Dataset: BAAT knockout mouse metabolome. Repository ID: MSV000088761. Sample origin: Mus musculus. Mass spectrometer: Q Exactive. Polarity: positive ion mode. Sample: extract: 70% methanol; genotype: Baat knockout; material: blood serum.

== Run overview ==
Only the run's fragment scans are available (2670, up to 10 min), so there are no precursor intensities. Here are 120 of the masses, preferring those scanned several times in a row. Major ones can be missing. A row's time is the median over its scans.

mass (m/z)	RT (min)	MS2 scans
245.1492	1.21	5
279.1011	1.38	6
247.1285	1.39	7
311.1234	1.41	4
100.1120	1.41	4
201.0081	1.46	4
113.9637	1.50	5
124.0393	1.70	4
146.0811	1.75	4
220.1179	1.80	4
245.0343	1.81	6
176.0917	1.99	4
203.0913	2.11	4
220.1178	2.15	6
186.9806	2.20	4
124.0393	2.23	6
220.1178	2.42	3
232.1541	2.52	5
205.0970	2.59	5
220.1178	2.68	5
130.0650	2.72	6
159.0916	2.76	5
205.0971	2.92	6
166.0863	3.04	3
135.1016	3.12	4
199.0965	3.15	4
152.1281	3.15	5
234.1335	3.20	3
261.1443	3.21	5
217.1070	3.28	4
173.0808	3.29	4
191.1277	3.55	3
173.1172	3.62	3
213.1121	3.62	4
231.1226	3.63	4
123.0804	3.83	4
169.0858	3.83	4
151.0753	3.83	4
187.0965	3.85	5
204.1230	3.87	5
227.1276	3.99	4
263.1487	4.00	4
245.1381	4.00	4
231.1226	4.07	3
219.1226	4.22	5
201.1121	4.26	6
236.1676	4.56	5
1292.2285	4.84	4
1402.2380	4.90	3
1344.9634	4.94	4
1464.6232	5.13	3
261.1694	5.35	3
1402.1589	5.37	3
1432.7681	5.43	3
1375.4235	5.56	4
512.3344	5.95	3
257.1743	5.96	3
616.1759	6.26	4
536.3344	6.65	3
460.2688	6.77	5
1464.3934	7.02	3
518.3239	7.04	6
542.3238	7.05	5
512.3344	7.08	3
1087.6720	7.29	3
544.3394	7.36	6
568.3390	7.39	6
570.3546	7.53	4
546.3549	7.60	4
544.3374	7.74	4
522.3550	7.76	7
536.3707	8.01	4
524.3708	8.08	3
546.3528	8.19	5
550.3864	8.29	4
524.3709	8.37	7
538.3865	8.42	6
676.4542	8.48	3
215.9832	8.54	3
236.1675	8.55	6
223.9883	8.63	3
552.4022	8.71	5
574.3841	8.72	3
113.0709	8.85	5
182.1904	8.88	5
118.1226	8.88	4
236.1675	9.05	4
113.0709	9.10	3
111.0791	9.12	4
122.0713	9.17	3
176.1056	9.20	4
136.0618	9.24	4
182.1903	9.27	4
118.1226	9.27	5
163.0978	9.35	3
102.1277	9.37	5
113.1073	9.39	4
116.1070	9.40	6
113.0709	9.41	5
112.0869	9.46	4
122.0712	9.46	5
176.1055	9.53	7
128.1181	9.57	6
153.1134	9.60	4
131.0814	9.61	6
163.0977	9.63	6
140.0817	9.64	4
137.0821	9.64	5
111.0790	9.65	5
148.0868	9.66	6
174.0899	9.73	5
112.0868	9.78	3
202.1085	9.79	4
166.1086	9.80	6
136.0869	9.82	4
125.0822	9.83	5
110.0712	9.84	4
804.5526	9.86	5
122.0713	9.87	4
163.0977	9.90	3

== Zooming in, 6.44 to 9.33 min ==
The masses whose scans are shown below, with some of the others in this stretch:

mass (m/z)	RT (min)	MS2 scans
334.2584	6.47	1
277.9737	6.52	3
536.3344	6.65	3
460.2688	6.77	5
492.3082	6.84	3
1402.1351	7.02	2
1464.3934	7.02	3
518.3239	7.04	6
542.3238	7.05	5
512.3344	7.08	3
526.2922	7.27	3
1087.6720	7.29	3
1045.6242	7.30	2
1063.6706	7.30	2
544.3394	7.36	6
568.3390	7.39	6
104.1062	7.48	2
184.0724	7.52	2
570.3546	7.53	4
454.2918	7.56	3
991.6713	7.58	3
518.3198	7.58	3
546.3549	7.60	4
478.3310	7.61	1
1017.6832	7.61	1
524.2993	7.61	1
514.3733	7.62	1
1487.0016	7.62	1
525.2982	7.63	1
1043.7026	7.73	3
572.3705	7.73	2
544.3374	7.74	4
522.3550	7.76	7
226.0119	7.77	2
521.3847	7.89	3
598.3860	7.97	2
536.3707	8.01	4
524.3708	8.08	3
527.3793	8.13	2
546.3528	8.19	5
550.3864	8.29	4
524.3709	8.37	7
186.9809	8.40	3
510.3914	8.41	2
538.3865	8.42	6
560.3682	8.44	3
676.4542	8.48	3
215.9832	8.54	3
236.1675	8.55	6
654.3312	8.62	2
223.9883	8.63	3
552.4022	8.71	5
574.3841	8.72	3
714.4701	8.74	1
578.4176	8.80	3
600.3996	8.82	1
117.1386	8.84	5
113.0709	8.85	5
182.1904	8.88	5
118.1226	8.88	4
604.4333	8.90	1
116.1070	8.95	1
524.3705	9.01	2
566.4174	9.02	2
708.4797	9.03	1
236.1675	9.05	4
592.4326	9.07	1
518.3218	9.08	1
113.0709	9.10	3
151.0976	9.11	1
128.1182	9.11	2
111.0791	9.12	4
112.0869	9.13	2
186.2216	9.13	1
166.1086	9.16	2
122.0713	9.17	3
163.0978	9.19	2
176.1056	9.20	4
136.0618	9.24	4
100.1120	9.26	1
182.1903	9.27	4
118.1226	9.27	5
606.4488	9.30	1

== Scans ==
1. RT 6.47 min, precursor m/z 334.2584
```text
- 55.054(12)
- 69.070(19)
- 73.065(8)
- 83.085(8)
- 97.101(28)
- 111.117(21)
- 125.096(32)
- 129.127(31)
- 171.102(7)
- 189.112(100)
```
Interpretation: C17H36NO5+; most likely C17H32O5 as [M+NH4]+. No structure assigned.
Peaks:
189.112 C9H17O4+
171.102 C9H15O3+
129.127 C8H17O+
125.096 C8H13O+
111.117 C8H15+
97.101 C7H13+
83.085 C6H11+
73.065 C4H9O+
69.070 C5H9+
55.054 C4H7+

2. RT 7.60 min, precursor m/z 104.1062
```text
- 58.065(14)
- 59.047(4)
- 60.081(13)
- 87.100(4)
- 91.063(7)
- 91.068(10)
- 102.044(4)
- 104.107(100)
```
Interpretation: Ion formula C5H14NO+; adduct and structure open.

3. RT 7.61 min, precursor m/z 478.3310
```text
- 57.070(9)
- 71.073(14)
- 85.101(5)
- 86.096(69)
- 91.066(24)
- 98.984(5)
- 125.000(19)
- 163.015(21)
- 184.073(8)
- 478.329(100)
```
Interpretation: Likely the lipid LPC 16:0 (C24H50NO7P, [M+H-H2O]+).
Peaks:
478.329 C24H49NO6P+ precursor
184.073 C5H15NO4P+
163.015 C5H8O4P+
125.000 C2H6O4P+
98.984 H4O4P+
86.096 C5H12N+
85.101 C6H13+
57.070 C4H9+

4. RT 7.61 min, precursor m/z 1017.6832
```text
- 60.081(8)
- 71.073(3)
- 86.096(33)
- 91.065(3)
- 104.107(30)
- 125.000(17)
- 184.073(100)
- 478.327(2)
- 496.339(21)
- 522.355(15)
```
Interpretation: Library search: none. Formula: undetermined. Fragments with one fitting formula: 104.107 C5H14NO+, 86.096 C5H12N+, 60.081 C3H10N+.

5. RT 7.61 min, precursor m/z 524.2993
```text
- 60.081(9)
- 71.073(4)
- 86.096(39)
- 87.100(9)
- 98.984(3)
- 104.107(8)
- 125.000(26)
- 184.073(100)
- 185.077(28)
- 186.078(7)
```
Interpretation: Tentatively the lipid PC 16:1;O (C24H46NO9P, [M+H]+).
Peaks:
184.073 C5H15NO4P+
125.000 C2H6O4P+
104.107 C5H14NO+
86.096 C5H12N+
60.081 C3H10N+

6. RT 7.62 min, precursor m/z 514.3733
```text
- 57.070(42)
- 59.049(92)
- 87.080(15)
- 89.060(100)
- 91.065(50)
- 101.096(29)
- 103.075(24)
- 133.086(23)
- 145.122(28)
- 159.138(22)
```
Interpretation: Best ion formula, uncertain: C28H52NO7+. Another ion of the same compound would help confirm this.
Peaks:
159.138 C9H19O2+
145.122 C8H17O2+
103.075 C5H11O2+
101.096 C6H13O+
87.080 C5H11O+
59.049 C3H7O+
57.070 C4H9+

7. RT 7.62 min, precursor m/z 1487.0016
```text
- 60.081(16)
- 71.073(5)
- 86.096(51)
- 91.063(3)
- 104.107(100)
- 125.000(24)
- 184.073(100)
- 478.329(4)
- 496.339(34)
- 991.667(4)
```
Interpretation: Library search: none. Formula: undetermined. Fragments with one fitting formula: 104.107 C5H14NO+, 86.096 C5H12N+, 60.081 C3H10N+.

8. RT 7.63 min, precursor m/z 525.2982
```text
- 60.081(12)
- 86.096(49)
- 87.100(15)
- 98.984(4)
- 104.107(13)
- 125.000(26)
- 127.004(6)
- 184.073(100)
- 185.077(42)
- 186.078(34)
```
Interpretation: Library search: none. Formula: undetermined. Fragments with one fitting formula: 104.107 C5H14NO+, 86.096 C5H12N+, 60.081 C3H10N+.

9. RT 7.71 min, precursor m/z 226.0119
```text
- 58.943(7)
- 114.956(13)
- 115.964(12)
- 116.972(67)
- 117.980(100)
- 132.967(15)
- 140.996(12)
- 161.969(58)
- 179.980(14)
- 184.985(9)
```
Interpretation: Reads as inorganic or metal-containing ion.

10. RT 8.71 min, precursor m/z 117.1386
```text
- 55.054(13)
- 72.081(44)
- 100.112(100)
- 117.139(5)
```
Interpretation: C6H17N2+; most likely C6H16N2 as [M+H]+. No structure assigned. Class: Organonitrogen compounds.
Peaks:
117.139 C6H17N2+ precursor
100.112 C6H14N+ loss of NH3
72.081 C4H10N+ loss of C2H7N
55.054 C4H7+

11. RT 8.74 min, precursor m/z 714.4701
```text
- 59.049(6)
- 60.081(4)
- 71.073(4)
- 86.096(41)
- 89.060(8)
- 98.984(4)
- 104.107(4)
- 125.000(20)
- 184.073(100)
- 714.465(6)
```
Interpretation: Ion formula C38H69NO9P+; adduct and structure open. Class: Glycerophospholipids.
Peaks:
714.465 C38H69NO9P+ precursor
184.073 C5H15NO4P+
125.000 C2H6O4P+
86.096 C5H12N+
59.049 C3H7O+

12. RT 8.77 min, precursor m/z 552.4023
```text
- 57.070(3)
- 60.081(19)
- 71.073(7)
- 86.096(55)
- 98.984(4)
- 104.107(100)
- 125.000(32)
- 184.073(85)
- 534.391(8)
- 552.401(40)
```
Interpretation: Lipid: LPC 20:0 (C28H58NO7P, [M+H]+).
Peaks:
552.401 C28H59NO7P+ precursor
534.391 C28H57NO6P+ loss of H2O
184.073 C5H15NO4P+
125.000 C2H6O4P+
104.107 C5H14NO+
98.984 H4O4P+
86.096 C5H12N+
60.081 C3H10N+

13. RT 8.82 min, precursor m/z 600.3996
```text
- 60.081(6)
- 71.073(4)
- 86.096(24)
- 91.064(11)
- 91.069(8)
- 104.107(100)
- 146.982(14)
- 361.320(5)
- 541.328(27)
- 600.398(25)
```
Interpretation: Lipid LPC 22:1 (C30H60NO7P, [M+Na]+); chains and positions are not fixed.
Peaks:
600.398 C30H60NNaO7P+ precursor
146.982 C2H5NaO4P+
104.107 C5H14NO+
86.096 C5H12N+
60.081 C3H10N+

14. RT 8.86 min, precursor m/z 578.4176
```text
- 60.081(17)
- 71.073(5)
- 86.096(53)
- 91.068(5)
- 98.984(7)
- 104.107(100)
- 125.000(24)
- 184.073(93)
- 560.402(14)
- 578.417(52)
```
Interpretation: Appears at about the same time as scan 13, and together they fit one molecule, C30H60NO7P, as [M+Na]+ there and [M+H]+ here. Level 3: LPC 22:1 | C30H60NO7P | [M+H]+.
Peaks:
578.417 C30H61NO7P+ precursor
184.073 C5H15NO4P+
125.000 C2H6O4P+
104.107 C5H14NO+
98.984 H4O4P+
86.096 C5H12N+
60.081 C3H10N+

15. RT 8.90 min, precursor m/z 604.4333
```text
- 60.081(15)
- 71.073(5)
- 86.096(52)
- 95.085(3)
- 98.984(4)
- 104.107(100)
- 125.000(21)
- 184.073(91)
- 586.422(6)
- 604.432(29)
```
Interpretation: LPC 24:2, C32H62NO7P, [M+H]+; lysophosphatidylcholine by its class-specific fragments.
Peaks:
604.432 C32H63NO7P+ precursor
586.422 C32H61NO6P+ loss of H2O
184.073 C5H15NO4P+
125.000 C2H6O4P+
104.107 C5H14NO+
86.096 C5H12N+
60.081 C3H10N+

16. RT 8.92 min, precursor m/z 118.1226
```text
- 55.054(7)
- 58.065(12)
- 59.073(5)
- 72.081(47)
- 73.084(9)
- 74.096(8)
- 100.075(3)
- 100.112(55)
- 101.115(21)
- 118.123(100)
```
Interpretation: C6H16NO+; most likely C6H15NO as [M+H]+. No structure assigned.
Possible structures for C6H15NO [M+H]+ (probability):
N,N-Diethylethanolamine, CCN(CC)CCO, p=38%
3-(ethylamino)butan-2-ol, CCNC(C)C(C)O, p=7%
none of these, p=55%
Peaks:
118.123 C6H16NO+ precursor
100.112 C6H14N+ loss of H2O
74.096 C4H12N+ loss of C2H4O
72.081 C4H10N+ loss of C2H6O
58.065 C3H8N+ loss of C3H8O
55.054 C4H7+

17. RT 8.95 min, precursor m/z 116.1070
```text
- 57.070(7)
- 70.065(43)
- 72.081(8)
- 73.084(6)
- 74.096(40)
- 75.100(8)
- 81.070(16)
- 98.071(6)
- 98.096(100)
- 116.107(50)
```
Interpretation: Ion formula C6H14NO+; adduct and structure open.
Peaks:
116.107 C6H14NO+ precursor
98.096 C6H12N+ loss of H2O
81.070 C6H9+ loss of H2O + NH3
74.096 C4H12N+ loss of C2H2O
72.081 C4H10N+ loss of C2H4O
70.065 C4H8N+ loss of C2H6O
57.070 C4H9+ loss of C2H5NO

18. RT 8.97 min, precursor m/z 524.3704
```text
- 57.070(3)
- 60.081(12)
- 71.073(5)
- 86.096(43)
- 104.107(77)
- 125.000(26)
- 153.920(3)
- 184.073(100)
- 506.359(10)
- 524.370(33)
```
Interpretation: Level 3: LPC 18:0 | C26H54NO7P | [M+H]+. The spectrum gives chain length, not branching or attachment site.
Peaks:
524.370 C26H55NO7P+ precursor
506.359 C26H53NO6P+ loss of H2O
184.073 C5H15NO4P+
125.000 C2H6O4P+
104.107 C5H14NO+
86.096 C5H12N+
60.081 C3H10N+

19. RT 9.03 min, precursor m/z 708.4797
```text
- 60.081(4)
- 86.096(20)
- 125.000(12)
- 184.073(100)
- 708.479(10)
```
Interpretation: Ion formula C36H71NO10P+; adduct and structure open. Class: Glycerophospholipids.
Peaks:
708.479 C36H71NO10P+ precursor
184.073 C5H15NO4P+
125.000 C2H6O4P+
86.096 C5H12N+
60.081 C3H10N+

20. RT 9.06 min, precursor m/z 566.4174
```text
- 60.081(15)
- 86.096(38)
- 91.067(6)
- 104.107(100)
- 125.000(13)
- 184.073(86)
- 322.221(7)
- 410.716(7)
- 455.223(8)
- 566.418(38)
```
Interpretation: LPC 21:0, C29H60NO7P, [M+H]+; lysophosphatidylcholine by its class-specific fragments.
Peaks:
566.418 C29H61NO7P+ precursor
184.073 C5H15NO4P+
125.000 C2H6O4P+
104.107 C5H14NO+
86.096 C5H12N+
60.081 C3H10N+

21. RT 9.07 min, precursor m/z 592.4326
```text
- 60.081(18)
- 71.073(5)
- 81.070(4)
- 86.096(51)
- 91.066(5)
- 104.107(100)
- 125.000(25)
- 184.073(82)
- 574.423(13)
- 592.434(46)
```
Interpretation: [M+H]+ of LPC 23:1, C31H62NO7P (rule-based lipid annotation).
Peaks:
592.434 C31H63NO7P+ precursor
574.423 C31H61NO6P+ loss of H2O
184.073 C5H15NO4P+
125.000 C2H6O4P+
104.107 C5H14NO+
86.096 C5H12N+
81.070 C6H9+
60.081 C3H10N+

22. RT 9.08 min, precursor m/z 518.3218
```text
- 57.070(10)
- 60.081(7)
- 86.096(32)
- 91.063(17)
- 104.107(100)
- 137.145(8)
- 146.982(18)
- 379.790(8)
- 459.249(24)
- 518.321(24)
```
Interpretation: Level 3: C24H50NO7P | [M+Na]+ | LPC 16:0 or isomer. Class: lysophosphatidylcholine.
Peaks:
518.321 C24H50NNaO7P+ precursor
459.249 C21H41NaO7P+ loss of C3H9N
146.982 C2H5NaO4P+
104.107 C5H14NO+
86.096 C5H12N+
60.081 C3H10N+
57.070 C4H9+

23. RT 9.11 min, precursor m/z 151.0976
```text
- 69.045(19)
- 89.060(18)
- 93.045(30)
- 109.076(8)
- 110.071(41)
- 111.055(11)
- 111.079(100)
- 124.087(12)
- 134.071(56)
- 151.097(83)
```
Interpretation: Ion formula C7H11N4+; adduct and structure open.
Peaks:
151.097 C7H11N4+ precursor
134.071 C7H8N3+ loss of NH3
124.087 C6H10N3+ loss of HCN
110.071 C5H8N3+ loss of C2H3N
109.076 C6H9N2+ loss of CH2N2
93.045 C5H5N2+ loss of C2H6N2
69.045 C3H5N2+ loss of C4H6N2

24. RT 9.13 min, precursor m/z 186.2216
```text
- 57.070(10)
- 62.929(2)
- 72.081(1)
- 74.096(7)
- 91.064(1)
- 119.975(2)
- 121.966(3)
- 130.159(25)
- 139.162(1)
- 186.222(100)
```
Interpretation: Ion formula C12H28N+; adduct and structure open. Class: Organonitrogen compounds.
Peaks:
186.222 C12H28N+ precursor
130.159 C8H20N+ loss of C4H8
74.096 C4H12N+
72.081 C4H10N+
57.070 C4H9+

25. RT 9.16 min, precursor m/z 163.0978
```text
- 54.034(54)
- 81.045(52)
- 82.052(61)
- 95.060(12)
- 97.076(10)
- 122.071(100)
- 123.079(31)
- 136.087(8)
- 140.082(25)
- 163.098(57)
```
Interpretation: Ion formula C8H11N4+; adduct and structure open.
Peaks:
163.098 C8H11N4+ precursor
136.087 C7H10N3+ loss of HCN
123.079 C6H9N3+•
122.071 C6H8N3+ loss of C2H3N
97.076 C5H9N2+ loss of C3H2N2
95.060 C5H7N2+ loss of C3H4N2
81.045 C4H5N2+ loss of C4H6N2
54.034 C3H4N+

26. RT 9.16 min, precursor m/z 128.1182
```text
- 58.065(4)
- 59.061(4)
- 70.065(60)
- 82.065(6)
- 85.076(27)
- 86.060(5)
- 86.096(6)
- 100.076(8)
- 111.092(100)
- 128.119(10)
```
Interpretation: C6H14N3+; most likely C6H13N3 as [M+H]+. No structure assigned.
Possible structures for C6H13N3 [M+H]+ (probability):
2-(2-methyl-4,5-dihydroimidazol-1-yl)ethanamine, CC1=NCCN1CCN, p=23%
(2-methyl-1,4,5,6-tetrahydropyrimidin-6-yl)methanamine, CC1=NCCC(CN)N1, p=6%
2,6-dimethyl-1,4,5,6-tetrahydropyrimidin-4-amine, CC1=NC(N)CC(C)N1, p=4%
none of these, p=67%
Peaks:
128.119 C6H14N3+ precursor
111.092 C6H11N2+ loss of NH3
86.096 C5H12N+ loss of CH2N2
85.076 C4H9N2+ loss of C2H5N
82.065 C5H8N+ loss of CH6N2
70.065 C4H8N+ loss of C2H6N2
59.061 C2H7N2+ loss of C4H7N
58.065 C3H8N+ loss of C3H6N2

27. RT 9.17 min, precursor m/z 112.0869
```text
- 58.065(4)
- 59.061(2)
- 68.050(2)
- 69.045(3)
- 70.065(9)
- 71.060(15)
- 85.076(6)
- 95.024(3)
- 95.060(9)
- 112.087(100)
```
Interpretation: Ion formula C5H10N3+; adduct and structure open.
Peaks:
112.087 C5H10N3+ precursor
95.060 C5H7N2+ loss of NH3
85.076 C4H9N2+ loss of HCN
71.060 C3H7N2+ loss of C2H3N
70.065 C4H8N+ loss of CH2N2
69.045 C3H5N2+ loss of C2H5N
68.050 C4H6N+ loss of CH4N2
59.061 C2H7N2+ loss of C3H3N
58.065 C3H8N+ loss of C2H2N2

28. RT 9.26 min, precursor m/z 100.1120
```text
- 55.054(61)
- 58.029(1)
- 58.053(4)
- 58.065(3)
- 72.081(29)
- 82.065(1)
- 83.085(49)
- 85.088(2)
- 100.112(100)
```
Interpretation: Ion formula C6H14N+; adduct and structure open. Class: Organonitrogen compounds. Possibly formed in the source.
Peaks:
100.112 C6H14N+ precursor
83.085 C6H11+ loss of NH3
72.081 C4H10N+ loss of C2H4
58.065 C3H8N+ loss of C3H6
55.054 C4H7+ loss of C2H7N

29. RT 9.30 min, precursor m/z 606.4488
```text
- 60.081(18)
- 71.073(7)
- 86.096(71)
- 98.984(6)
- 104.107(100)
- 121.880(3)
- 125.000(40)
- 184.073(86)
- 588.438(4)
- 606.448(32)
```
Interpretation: LPC 24:1, C32H64NO7P, [M+H]+; lysophosphatidylcholine by its class-specific fragments.
Peaks:
606.448 C32H65NO7P+ precursor
184.073 C5H15NO4P+
125.000 C2H6O4P+
104.107 C5H14NO+
98.984 H4O4P+
86.096 C5H12N+
60.081 C3H10N+

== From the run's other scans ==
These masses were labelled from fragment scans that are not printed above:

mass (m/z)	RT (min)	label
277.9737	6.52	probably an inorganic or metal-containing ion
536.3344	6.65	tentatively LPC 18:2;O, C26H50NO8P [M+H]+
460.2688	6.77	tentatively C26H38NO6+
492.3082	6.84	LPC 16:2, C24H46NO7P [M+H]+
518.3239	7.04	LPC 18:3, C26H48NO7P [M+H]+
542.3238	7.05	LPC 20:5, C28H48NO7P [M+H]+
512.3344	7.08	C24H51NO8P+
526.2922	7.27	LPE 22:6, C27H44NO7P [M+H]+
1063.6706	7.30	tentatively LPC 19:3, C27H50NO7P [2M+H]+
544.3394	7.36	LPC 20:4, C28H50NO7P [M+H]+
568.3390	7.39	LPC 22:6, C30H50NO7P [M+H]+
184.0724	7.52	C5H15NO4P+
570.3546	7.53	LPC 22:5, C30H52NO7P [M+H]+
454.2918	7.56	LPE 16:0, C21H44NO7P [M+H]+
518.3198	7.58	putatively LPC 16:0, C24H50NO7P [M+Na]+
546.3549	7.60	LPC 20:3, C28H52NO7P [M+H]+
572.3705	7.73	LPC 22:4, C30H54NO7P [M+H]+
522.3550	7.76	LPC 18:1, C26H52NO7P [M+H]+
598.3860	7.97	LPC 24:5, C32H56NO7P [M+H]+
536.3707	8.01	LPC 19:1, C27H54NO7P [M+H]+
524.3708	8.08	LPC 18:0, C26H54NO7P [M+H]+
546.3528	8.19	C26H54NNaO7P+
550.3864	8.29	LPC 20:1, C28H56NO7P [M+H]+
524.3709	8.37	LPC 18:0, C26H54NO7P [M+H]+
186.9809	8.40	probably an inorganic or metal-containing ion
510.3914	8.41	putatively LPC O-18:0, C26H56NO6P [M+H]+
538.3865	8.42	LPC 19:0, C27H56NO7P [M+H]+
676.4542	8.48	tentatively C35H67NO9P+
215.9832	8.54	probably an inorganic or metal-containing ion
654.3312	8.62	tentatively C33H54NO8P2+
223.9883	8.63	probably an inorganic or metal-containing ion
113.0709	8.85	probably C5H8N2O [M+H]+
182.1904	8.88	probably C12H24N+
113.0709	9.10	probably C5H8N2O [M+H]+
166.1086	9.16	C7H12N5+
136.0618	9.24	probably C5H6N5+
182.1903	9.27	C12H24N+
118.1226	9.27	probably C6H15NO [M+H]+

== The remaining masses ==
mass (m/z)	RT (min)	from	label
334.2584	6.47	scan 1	probably C17H32O5 [M+NH4]+
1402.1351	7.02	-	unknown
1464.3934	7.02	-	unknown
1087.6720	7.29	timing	probably [2M+H]+ of the molecule that gives 544.3394 (LPC 20:4)
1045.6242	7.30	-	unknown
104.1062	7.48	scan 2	probably C5H14NO+
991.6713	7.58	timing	probably [2M+H]+ of the molecule that gives 518.3198 (putatively LPC 16:0)
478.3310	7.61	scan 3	likely LPC 16:0, C24H50NO7P [M+H-H2O]+
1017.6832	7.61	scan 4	unknown
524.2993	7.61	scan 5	tentatively PC 16:1;O, C24H46NO9P [M+H]+
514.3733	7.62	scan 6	tentatively C28H52NO7+
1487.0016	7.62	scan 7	unknown
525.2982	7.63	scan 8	unknown
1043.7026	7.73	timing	probably [2M+H]+ of the molecule that gives 522.3550 (LPC 18:1)
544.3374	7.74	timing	probably [M+Na]+ of the molecule that gives 522.3550 (LPC 18:1)
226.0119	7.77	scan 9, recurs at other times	probably an inorganic or metal-containing ion (perhaps background, or a peak's tail)
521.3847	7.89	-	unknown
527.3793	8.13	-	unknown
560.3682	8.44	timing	probably [M+Na]+ of the molecule that gives 538.3865 (LPC 19:0)
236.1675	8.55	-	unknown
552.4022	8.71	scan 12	LPC 20:0, C28H58NO7P [M+H]+
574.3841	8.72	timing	probably [M+Na]+ of the molecule that gives 552.4022 (LPC 20:0)
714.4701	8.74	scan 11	C38H69NO9P+
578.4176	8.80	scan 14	LPC 22:1, C30H60NO7P [M+H]+
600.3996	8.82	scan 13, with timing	probably [M+Na]+ of the molecule that gives 578.4176 (LPC 22:1)
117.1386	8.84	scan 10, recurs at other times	probably C6H16N2 [M+H]+ (perhaps background, or a peak's tail)
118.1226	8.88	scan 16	probably C6H15NO [M+H]+
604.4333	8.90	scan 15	LPC 24:2, C32H62NO7P [M+H]+
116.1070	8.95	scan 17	C6H14NO+
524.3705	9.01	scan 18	LPC 18:0, C26H54NO7P [M+H]+
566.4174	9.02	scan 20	LPC 21:0, C29H60NO7P [M+H]+
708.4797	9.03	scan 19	C36H71NO10P+
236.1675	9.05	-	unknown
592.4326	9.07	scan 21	LPC 23:1, C31H62NO7P [M+H]+
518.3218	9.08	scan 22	tentatively LPC 16:0 or an isomer, C24H50NO7P [M+Na]+
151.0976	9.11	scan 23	C7H11N4+
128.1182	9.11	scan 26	probably C6H13N3 [M+H]+
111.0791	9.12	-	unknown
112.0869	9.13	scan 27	C5H10N3+
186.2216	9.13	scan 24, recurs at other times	C12H28N+ (perhaps background, or a peak's tail)
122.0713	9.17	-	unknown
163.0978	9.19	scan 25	C8H11N4+
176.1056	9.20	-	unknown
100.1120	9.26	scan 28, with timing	probably [M+H-H2O]+ of the molecule that gives 118.1226 (C6H15NO)
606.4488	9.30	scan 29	LPC 24:1, C32H64NO7P [M+H]+

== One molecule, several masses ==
- At 7.36 min, 2 masses probably come from one molecule, LPC 20:4 (C28H50NO7P): 544.3394 [M+H]+ and 1087.6720 [2M+H]+.
- At 7.58 min, 2 masses probably come from one molecule, putatively LPC 16:0 (C24H50NO7P): 518.3198 [M+Na]+ and 991.6713 [2M+H]+.
- At 7.76 min, 3 masses probably come from one molecule, LPC 18:1 (C26H52NO7P): 522.3550 [M+H]+, 544.3374 [M+Na]+ and 1043.7026 [2M+H]+.
- At 8.42 min, 2 masses probably come from one molecule, LPC 19:0 (C27H56NO7P): 538.3865 [M+H]+ and 560.3682 [M+Na]+.
- At 8.71 min, 2 masses probably come from one molecule, LPC 20:0 (C28H58NO7P): 552.4022 [M+H]+ and 574.3841 [M+Na]+.
- At 8.80 min, 2 masses probably come from one molecule, LPC 22:1 (C30H60NO7P): 578.4176 [M+H]+ and 600.3996 [M+Na]+.
- At 9.27 min, 2 masses probably come from one molecule, C6H15NO: 118.1226 [M+H]+ and 100.1120 [M+H-H2O]+.